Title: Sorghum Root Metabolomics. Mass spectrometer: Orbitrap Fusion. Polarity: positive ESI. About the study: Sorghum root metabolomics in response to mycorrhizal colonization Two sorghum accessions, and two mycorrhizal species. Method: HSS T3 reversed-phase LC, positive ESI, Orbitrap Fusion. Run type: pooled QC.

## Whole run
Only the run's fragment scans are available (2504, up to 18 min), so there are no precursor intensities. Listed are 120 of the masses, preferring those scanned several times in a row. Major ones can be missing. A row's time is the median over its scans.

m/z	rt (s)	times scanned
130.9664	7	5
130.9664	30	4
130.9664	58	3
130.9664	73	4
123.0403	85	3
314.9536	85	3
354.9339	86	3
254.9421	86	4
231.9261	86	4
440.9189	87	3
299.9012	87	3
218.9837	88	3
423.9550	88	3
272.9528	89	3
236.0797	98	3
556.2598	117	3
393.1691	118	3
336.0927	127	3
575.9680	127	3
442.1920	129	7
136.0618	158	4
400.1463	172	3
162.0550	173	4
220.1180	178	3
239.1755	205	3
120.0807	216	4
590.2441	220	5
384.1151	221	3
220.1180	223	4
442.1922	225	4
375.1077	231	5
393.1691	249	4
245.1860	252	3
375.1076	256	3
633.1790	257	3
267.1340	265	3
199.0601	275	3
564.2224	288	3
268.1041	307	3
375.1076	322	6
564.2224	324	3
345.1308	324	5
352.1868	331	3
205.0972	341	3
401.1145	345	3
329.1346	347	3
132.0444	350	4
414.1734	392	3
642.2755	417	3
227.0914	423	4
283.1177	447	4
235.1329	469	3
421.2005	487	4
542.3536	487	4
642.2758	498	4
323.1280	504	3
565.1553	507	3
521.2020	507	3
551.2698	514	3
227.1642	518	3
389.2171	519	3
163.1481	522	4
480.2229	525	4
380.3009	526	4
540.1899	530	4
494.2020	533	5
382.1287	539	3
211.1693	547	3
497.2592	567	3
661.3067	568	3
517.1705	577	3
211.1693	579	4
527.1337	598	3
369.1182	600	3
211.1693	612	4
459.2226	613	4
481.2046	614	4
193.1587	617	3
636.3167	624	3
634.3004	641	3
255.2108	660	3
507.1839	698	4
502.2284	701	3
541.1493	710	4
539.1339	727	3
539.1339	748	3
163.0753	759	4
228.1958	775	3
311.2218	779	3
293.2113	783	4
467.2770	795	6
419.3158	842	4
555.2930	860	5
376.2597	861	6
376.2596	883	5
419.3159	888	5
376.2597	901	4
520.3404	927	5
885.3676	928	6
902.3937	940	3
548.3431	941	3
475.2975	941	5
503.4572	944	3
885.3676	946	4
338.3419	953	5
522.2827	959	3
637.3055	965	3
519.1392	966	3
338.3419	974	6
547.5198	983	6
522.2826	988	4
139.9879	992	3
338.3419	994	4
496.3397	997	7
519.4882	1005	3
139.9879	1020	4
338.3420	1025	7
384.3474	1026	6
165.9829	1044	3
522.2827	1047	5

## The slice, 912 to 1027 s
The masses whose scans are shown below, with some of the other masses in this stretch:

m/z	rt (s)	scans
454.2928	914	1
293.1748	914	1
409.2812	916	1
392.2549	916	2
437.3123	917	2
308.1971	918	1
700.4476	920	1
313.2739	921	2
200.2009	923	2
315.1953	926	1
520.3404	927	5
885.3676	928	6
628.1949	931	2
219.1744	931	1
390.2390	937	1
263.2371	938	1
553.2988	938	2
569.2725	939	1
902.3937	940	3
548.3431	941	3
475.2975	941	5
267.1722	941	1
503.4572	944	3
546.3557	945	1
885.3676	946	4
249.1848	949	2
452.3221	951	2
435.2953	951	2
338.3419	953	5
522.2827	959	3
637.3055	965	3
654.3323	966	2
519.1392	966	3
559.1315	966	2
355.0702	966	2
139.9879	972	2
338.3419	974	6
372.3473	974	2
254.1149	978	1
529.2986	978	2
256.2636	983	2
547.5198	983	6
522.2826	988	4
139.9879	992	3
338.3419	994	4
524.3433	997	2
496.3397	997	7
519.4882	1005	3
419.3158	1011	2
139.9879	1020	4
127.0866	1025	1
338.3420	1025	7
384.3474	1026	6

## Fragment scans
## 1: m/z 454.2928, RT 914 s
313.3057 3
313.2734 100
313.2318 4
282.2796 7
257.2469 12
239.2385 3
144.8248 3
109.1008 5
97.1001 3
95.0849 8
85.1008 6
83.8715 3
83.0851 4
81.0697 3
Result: Fragments are those of a lysophosphatidylethanolamine. Mass fits LPE 16:0, C21H44NO7P, as [M+H]+.

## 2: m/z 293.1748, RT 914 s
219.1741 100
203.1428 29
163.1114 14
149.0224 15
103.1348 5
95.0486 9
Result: Assigned product ions: 219.1741 C15H23O+, 203.1428 C14H19O+, 163.1114 C11H15O+, 149.0224 C8H5O3+. Likely formula C17H24O4 ([M+H]+, ion C17H25O4+).

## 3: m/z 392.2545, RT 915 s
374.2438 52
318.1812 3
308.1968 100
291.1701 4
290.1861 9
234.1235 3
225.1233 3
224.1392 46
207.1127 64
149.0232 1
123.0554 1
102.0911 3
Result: Assigned product ions: 290.1861 C16H24N3O2+, 224.1392 C11H18N3O2+, 207.1127 C11H15N2O2+. Likely formula C21H33N3O4 ([M+H]+, ion C21H34N3O4+). Likely class: Benzene and substituted derivatives.
Possible structures for C21H33N3O4 [M+H]+ (probability):
4% CC(C)(C)C(=O)Nc1cc(NC(=O)C(C)(C)C)c(O)c(NC(=O)C(C)(C)C)c1 (in silico)
4% CC(C)CC(=O)Nc1cc(NC(=O)CC(C)C)c(O)c(NC(=O)CC(C)C)c1 (in silico)
3% CCCCC(=O)Nc1cc(NC(=O)CCCC)c(O)c(NC(=O)CCCC)c1 (in silico)
89% not listed

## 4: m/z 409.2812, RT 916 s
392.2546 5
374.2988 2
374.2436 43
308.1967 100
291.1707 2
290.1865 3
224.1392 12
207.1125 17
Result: Comes out with scan 3, and together they fit one molecule, C21H33N3O4, as [M+H]+ there and [M+NH4]+ here. The ion is then C21H37N4O4+.

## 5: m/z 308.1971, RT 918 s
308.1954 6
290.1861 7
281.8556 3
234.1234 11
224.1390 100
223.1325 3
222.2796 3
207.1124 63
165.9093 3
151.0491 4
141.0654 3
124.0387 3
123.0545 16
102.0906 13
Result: Fragments: 290.1861 C16H24N3O2+, 234.1234 C12H16N3O2+, 224.1390 C11H18N3O2+, 207.1124 C11H15N2O2+, 123.0545 C6H7N2O+, 102.0906 C5H12NO+. Ion formula C16H26N3O3+; adduct and structure open.

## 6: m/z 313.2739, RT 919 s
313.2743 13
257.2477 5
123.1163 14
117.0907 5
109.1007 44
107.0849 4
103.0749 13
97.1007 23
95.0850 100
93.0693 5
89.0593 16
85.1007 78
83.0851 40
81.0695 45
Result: Assigned ions: 95.0850 C7H11+, 85.1007 C6H13+. Ion formula C19H37O3+; adduct and structure open. Likely class: Glycerolipids.

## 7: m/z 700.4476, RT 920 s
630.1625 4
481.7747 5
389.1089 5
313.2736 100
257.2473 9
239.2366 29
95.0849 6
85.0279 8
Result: Best ion formula, uncertain: C33H66NO14+.

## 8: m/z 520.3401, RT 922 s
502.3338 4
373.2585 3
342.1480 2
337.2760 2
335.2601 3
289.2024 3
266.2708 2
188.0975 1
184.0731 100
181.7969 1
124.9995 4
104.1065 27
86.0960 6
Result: [M+H]+ of LPC 18:2, C26H50NO7P (rule-based lipid annotation).

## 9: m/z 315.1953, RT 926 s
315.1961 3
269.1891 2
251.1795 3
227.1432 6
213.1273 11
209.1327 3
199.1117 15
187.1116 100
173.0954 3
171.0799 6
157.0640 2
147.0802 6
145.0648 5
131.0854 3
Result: Fragments: 199.1117 C14H15O+, 187.1116 C13H15O+. [M+H]+, C20H26O3, OC(=O)C1(C)CCCC2(C)c3ccc(C(C)C)cc3C(=O)CC12, 1,4a-dimethyl-9-oxo-7-propan-2-yl-3,4,10,10a-tetrahydro-2H-phenanthrene-1-carboxylic acid [level 2]. (Lipids and lipid-like molecules / Prenol lipids)

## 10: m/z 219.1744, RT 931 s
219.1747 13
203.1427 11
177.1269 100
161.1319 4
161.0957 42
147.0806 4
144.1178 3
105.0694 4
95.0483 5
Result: Peaks explained: 203.1427 C14H19O+, 177.1269 C12H17O+, 161.0957 C11H13O+. Ion formula C15H23O+; adduct and structure open.

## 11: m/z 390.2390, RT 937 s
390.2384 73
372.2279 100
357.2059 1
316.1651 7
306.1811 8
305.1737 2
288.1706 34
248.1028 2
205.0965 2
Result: Fragment formulas: 372.2279 C21H30N3O3+, 316.1651 C17H22N3O3+, 306.1811 C16H24N3O3+, 288.1706 C16H22N3O2+. Likely formula C21H31N3O4 ([M+H]+, ion C21H32N3O4+).
Possible structures for C21H31N3O4 [M+H]+ (probability):
10% CC(C)(C)C(=O)Nc1cc(NC(=O)C(C)(C)C)c2c(c1O)C(C)(C)CC(=O)N2 (in silico)
90% not listed

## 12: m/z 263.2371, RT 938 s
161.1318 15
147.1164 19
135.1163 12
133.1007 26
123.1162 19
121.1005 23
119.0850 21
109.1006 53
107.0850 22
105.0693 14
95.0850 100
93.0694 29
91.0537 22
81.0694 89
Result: Fragment formulas: 95.0850 C7H11+, 81.0694 C6H9+. Ion formula C18H31O+; adduct and structure open. Likely class: Fatty Acyls.

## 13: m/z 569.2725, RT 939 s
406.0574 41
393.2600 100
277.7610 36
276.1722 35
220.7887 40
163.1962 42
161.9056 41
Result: Best ion formula, uncertain: C27H46KO10+. Another ion of the same compound would help confirm this. Much of the strong signal is not assigned to this ion.

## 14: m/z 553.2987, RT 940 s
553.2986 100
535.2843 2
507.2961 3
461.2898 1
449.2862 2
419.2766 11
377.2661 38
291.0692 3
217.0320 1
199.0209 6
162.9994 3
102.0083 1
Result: Peaks explained: 449.2862 C24H42NaO6+, 377.2661 C21H38NaO4+, 291.0692 C11H15O9+, 199.0209 C6H8NaO6+, 162.9994 C6H4NaO4+. Likely formula C27H46O10 ([M+Na]+, ion C27H46NaO10+).
Possible structures for C27H46O10 [M+Na]+ (probability):
20% CCCCCC=CCC=CCCCCCCCC(=O)OCC(O)COC1OC(C(=O)O)C(O)C(O)C1O
80% not listed

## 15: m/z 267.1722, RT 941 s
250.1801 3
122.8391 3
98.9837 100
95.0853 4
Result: Fragment formulas: 98.9837 H4O4P+, 95.0853 C7H11+. Likely formula C12H27O4P ([M+H]+, ion C12H28O4P+). Likely class: Organic phosphoric acids and derivatives.
Possible structures for C12H27O4P [M+H]+ (probability):
36% Tributyl phosphate, CCCCOP(=O)(OCCCC)OCCCC
5% Triisobutyl phosphate, CC(C)COP(=O)(OCC(C)C)OCC(C)C
59% not listed

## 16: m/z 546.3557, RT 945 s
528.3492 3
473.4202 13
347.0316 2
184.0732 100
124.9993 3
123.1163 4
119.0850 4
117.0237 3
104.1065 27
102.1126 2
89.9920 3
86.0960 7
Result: Fragment formulas: 184.0732 C5H15NO4P+, 104.1065 C5H14NO+, 86.0960 C5H12N+. Lipid: LPC 20:3 (C28H52NO7P, [M+H]+).

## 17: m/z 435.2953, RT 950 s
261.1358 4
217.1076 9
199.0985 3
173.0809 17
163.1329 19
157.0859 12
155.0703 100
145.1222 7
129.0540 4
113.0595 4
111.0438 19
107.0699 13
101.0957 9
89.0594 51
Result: [M+H]+, C22H42O8, CCCCOCCOCCOC(=O)CCCCC(=O)OCCOCCOCCCC, Bis[2-(2-butoxyethoxy)ethyl] hexandioate [level 2]

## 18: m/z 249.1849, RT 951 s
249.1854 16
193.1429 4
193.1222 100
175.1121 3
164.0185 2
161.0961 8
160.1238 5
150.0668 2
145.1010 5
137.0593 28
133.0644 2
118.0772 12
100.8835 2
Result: Fragments: 193.1222 C12H17O2+, 161.0961 C11H13O+, 145.1010 C11H13+, 137.0593 C8H9O2+. Ion formula C16H25O2+; adduct and structure open.

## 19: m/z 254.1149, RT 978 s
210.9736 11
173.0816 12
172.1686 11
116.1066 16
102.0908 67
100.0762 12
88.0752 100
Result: Low-mass fragments fit 173.0816 C9H9N4+, 116.1066 C6H14NO+, 102.0908 C5H12NO+, 88.0752 C4H10NO+. Candidate ion formulas, none certain: C9H21NO5P+, score 0.11.

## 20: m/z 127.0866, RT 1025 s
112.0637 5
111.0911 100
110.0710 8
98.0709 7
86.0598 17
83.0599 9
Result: Likely formula C6H10N2O ([M+H]+, ion C6H11N2O+).

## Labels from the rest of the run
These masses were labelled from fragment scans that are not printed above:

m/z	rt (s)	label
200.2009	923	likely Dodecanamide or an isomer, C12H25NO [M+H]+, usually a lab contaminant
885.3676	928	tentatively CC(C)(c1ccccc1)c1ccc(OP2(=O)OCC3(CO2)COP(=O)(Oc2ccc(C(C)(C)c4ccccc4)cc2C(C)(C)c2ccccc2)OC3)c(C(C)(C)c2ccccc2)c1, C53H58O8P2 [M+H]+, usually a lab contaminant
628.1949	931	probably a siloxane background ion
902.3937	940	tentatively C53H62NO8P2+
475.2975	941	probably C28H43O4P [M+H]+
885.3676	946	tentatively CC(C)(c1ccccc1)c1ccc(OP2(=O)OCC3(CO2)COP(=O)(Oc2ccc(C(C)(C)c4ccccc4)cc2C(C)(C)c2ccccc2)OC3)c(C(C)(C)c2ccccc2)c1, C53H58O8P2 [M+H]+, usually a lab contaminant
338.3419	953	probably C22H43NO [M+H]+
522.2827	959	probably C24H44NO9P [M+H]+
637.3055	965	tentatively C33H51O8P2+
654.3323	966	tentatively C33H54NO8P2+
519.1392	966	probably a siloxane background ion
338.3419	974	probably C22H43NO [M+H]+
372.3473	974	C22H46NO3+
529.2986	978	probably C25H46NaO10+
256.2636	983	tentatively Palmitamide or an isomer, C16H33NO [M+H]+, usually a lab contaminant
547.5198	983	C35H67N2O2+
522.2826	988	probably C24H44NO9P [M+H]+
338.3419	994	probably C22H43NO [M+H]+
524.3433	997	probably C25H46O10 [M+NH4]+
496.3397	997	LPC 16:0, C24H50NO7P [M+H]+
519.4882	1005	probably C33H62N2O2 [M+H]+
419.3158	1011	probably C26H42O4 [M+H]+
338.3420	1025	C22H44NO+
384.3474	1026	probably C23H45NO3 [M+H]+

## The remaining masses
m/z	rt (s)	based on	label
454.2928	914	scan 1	LPE 16:0, C21H44NO7P [M+H]+
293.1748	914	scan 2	probably C17H24O4 [M+H]+
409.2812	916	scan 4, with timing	probably [M+NH4]+ of the molecule that gives 392.2549 (C21H33N3O4)
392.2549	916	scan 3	probably C21H33N3O4 [M+H]+
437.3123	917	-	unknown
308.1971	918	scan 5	C16H26N3O3+
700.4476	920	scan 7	tentatively C33H66NO14+
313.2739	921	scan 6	C19H37O3+
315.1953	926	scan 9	putatively 1,4a-dimethyl-9-oxo-7-propan-2-yl-3,4,10,10a-tetrahydro-2H-phenanthrene-1-carboxylic acid, C20H26O3 [M+H]+
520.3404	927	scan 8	LPC 18:2, C26H50NO7P [M+H]+
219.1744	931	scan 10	C15H23O+
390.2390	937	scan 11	probably C21H31N3O4 [M+H]+
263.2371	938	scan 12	C18H31O+
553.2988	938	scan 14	probably C27H46O10 [M+Na]+
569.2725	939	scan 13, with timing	probably [M+K]+ of the molecule that gives 553.2988 (C27H46O10)
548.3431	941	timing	probably [M+NH4]+ of the molecule that gives 553.2988 (C27H46O10)
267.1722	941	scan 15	probably C12H27O4P [M+H]+
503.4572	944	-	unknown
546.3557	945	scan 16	LPC 20:3, C28H52NO7P [M+H]+
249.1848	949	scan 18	C16H25O2+
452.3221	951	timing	probably [M+NH4]+ of the molecule that gives 435.2953 (putatively Bis[2-(2-butoxyethoxy)ethyl] hexandioate), usually a lab contaminant
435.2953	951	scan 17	putatively Bis[2-(2-butoxyethoxy)ethyl] hexandioate, C22H42O8 [M+H]+, usually a lab contaminant
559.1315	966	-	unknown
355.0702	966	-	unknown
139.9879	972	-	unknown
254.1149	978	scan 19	unknown
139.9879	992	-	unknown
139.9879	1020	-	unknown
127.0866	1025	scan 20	probably C6H10N2O [M+H]+

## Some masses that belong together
- At 916 s, 2 masses probably come from one molecule, C21H33N3O4: 392.2549 [M+H]+ and 409.2812 [M+NH4]+.
- At 938 s, 3 masses probably come from one molecule, C27H46O10: 553.2988 [M+Na]+, 548.3431 [M+NH4]+ and 569.2725 [M+K]+.
- At 951 s, 2 masses probably come from one molecule, putatively Bis[2-(2-butoxyethoxy)ethyl] hexandioate (C22H42O8), usually a lab contaminant: 435.2953 [M+H]+ and 452.3221 [M+NH4]+.